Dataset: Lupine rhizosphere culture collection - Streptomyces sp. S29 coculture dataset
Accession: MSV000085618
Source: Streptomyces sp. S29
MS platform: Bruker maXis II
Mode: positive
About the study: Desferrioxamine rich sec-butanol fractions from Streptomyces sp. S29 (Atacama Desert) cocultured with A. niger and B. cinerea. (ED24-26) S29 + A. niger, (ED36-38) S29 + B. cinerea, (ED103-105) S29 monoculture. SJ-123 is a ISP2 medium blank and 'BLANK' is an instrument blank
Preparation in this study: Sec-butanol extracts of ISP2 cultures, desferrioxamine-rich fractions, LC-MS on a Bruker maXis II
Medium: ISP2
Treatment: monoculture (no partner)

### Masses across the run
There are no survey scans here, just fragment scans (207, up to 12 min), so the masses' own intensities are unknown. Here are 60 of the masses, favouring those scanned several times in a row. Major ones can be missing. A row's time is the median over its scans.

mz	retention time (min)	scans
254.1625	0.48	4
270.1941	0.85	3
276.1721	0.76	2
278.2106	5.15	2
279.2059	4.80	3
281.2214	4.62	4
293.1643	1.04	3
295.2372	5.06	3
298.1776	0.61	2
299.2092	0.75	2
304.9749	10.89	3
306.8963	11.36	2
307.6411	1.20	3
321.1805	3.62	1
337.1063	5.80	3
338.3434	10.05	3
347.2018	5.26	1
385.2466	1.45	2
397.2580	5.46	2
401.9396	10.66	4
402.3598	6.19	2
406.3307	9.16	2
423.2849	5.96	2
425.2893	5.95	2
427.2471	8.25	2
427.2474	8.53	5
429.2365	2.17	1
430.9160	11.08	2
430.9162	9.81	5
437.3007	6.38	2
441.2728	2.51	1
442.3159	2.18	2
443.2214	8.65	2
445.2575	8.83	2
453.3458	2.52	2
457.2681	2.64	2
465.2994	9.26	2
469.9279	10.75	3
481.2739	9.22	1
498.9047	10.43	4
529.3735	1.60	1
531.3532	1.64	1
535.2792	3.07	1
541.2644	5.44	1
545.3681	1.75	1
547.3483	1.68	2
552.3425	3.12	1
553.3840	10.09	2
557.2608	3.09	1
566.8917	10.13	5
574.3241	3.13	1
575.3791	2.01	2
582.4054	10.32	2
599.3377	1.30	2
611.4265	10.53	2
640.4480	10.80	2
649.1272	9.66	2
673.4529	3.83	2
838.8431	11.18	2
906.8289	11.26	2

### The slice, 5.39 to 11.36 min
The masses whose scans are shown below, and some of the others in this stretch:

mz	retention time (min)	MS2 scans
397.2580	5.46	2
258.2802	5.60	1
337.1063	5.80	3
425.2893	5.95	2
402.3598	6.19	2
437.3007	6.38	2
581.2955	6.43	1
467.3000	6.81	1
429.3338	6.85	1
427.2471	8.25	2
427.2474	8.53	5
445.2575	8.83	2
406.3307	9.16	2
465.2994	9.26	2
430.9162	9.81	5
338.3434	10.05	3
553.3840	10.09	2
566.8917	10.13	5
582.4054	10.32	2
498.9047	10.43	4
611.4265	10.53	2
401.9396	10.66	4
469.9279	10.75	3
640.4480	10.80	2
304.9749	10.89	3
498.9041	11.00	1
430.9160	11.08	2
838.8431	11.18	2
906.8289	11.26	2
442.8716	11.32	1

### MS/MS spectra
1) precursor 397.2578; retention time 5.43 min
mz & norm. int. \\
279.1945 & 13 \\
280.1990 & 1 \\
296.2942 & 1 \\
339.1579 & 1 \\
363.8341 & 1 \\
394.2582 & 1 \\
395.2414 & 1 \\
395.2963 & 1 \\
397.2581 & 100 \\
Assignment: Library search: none. No confident formula.

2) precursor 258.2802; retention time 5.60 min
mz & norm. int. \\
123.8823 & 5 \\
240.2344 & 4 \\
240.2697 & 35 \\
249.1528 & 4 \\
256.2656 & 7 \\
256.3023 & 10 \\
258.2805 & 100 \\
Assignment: The ion is C16H36NO+. (p = 0.95).
Peak formulas, by exact mass:
m/z 240.2697 C16H34N+ (loss of H2O)
m/z 258.2805 C16H36NO+ precursor
Ranked candidates for C16H35NO [M+H]+:
0.20 16-aminohexadecan-1-ol, NCCCCCCCCCCCCCCCCO
0.04 1-aminohexadecan-2-ol, CCCCCCCCCCCCCCC(O)CN
0.76 other

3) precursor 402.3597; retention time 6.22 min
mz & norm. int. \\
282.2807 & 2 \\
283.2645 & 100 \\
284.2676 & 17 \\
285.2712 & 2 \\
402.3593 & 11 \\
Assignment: [M]+ of C23H48NO4; probably 2-hexadecanoyloxyethyl-bis(2-hydroxyethyl)-methylazanium, CCCCCCCCCCCCCCCC(=O)OCC[N+](C)(CCO)CCO or a near isomer. (p = 0.70).
Peak formulas, by exact mass:
m/z 283.2645 C18H35O2+
m/z 402.3593 C23H48NO4+ precursor

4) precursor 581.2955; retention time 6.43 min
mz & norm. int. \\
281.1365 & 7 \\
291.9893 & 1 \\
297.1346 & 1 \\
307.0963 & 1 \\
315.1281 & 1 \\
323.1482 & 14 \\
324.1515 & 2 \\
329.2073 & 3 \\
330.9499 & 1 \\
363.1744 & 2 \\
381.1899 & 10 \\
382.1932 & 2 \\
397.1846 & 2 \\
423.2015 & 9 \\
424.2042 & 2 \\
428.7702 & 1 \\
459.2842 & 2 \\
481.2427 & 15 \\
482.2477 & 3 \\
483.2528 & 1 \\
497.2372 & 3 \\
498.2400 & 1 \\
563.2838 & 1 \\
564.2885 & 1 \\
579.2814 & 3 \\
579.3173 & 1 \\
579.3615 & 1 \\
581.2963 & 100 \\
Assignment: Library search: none. No confident formula.

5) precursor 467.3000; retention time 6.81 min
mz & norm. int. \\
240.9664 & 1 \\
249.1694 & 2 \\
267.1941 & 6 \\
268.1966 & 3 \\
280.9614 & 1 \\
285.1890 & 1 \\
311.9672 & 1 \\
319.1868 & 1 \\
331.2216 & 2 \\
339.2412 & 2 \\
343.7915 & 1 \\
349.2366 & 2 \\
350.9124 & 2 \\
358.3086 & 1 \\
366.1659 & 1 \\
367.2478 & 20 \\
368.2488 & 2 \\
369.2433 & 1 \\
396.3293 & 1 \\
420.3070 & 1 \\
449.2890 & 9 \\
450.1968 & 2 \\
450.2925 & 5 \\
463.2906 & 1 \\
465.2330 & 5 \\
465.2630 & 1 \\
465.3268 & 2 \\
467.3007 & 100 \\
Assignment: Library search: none. No confident formula.

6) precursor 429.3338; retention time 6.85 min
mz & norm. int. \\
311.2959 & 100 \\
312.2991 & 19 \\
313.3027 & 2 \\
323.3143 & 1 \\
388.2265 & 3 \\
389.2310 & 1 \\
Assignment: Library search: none. Ranked ion formulas (unconfirmed): C23H45N2O5+, score 0.20.

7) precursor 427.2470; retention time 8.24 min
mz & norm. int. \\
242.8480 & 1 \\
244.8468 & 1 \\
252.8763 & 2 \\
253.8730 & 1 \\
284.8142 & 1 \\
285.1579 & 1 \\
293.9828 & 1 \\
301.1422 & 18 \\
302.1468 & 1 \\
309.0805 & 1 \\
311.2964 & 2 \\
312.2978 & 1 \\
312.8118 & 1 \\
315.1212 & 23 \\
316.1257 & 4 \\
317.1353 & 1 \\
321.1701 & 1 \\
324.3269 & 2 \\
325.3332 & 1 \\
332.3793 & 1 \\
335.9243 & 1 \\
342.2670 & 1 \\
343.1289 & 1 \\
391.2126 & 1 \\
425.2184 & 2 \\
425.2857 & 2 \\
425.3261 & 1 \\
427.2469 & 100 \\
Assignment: Tentative composition C24H36NaO5+. A better scan would help confirm this. (p = 0.75).
Peak formulas, by exact mass:
m/z 315.1212 C16H20NaO5+
m/z 317.1353 C16H22NaO5+
m/z 427.2469 C24H36NaO5+ precursor

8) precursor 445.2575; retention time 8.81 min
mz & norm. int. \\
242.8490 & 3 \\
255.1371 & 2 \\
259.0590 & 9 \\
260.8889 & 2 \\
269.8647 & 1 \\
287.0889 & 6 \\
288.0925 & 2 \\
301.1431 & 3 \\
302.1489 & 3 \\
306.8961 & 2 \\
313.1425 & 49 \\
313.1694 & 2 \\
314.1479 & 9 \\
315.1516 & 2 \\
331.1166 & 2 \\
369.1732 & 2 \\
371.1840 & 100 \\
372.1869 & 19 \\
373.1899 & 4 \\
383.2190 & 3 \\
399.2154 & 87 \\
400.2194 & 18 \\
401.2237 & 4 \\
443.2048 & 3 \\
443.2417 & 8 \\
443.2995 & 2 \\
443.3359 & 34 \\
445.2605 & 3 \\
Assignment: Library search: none. Ranked ion formulas (unconfirmed): C19H42O9P+, score 0.17.

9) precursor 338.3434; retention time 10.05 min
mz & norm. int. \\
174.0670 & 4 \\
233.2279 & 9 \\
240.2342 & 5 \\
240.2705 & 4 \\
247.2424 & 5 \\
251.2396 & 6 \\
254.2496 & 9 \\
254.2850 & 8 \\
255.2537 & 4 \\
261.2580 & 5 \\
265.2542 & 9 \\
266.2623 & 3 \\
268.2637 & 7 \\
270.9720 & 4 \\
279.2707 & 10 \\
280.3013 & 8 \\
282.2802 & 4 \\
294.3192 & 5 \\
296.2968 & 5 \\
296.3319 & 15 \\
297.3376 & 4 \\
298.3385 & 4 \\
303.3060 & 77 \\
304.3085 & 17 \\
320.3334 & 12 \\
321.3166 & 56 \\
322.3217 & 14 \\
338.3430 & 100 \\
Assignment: C22H44NO+; most likely C22H43NO as [M+H]+. No structure assigned. (p = 0.90).
Peak formulas, by exact mass:
m/z 254.2850 C17H36N+ (loss of C5H8O)
m/z 261.2580 C19H33+
m/z 268.2637 C17H34NO+ (loss of C5H10)
m/z 282.2802 C18H36NO+ (loss of C4H8)
m/z 296.3319 C20H42N+ (loss of C2H2O)
m/z 303.3060 C22H39+ (loss of H2O + NH3)
m/z 321.3166 C22H41O+ (loss of NH3)
m/z 338.3430 C22H44NO+ precursor

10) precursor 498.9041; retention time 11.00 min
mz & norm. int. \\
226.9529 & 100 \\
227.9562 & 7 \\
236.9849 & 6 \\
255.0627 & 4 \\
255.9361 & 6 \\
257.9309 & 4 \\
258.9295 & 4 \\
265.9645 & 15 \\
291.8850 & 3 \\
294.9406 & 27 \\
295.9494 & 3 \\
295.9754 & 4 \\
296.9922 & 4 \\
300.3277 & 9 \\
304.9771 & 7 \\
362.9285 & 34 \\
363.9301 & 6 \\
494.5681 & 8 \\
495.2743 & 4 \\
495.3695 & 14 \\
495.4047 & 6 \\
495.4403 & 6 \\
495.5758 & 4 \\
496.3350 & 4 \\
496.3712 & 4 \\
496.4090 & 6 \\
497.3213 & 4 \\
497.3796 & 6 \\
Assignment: Reads as salt cluster ion. (p = 0.80)

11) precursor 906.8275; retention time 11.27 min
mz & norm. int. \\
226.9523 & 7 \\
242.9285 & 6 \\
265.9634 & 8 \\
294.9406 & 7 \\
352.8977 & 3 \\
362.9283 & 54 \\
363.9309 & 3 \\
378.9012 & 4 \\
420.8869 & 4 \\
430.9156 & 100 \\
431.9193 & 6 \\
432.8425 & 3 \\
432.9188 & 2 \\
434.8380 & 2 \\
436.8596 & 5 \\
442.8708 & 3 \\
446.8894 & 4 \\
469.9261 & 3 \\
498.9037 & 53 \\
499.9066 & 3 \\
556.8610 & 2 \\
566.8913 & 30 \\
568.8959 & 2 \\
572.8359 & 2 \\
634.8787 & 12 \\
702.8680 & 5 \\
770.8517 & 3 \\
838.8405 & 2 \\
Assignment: Reads as salt cluster ion. (p = 0.64)

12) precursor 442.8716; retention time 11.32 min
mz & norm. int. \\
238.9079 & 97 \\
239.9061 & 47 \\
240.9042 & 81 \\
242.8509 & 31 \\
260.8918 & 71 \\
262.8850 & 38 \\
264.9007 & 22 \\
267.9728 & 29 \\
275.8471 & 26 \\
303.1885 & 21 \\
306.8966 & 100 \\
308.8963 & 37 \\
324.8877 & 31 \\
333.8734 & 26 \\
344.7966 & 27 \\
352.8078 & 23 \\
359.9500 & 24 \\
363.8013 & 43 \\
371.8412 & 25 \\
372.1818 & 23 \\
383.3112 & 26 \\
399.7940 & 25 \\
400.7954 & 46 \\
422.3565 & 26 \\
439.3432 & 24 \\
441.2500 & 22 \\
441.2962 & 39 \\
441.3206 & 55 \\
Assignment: Reads as inorganic or metal-containing ion. (p = 0.65)

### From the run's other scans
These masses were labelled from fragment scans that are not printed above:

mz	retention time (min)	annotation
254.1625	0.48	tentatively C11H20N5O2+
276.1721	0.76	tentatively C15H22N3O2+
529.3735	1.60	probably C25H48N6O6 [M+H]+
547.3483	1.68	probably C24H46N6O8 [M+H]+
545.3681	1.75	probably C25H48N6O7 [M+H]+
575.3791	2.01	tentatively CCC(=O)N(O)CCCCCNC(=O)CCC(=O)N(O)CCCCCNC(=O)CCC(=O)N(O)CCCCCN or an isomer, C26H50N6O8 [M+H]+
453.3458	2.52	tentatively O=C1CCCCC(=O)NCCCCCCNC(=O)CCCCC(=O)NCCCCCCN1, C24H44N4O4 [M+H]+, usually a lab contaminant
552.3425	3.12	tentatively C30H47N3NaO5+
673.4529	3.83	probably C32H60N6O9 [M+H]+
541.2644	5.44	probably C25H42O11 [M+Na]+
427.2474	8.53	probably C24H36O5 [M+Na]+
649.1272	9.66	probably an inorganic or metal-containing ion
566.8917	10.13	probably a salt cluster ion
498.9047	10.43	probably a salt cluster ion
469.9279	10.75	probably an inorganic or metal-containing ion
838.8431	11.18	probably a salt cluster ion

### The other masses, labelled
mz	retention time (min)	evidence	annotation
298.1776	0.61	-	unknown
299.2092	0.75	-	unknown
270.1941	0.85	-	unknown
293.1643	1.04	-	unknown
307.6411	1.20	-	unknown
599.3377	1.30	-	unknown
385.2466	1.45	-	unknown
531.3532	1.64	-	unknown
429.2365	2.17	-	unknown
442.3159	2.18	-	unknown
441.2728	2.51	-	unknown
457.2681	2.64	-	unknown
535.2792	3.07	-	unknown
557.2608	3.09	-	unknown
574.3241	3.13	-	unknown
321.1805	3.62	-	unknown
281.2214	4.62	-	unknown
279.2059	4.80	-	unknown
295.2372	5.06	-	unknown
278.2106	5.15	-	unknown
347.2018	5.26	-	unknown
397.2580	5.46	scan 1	unknown
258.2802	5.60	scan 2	C16H36NO+
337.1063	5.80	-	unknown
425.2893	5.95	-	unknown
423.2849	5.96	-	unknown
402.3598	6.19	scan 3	likely 2-hexadecanoyloxyethyl-bis(2-hydroxyethyl)-methylazanium or an isomer, C23H48NO4 [M]+, usually a lab contaminant
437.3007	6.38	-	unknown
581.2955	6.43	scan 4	unknown
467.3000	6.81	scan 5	unknown
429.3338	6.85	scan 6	unknown
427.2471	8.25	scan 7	tentatively C24H36NaO5+
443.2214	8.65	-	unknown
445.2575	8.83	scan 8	unknown
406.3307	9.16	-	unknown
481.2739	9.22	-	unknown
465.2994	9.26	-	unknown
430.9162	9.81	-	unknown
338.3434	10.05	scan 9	probably C22H43NO [M+H]+
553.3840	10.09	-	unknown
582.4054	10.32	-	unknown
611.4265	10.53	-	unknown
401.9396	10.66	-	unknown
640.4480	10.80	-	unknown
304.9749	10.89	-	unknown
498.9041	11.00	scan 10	probably a salt cluster ion
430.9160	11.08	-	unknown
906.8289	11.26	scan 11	probably a salt cluster ion
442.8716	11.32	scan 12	probably an inorganic or metal-containing ion
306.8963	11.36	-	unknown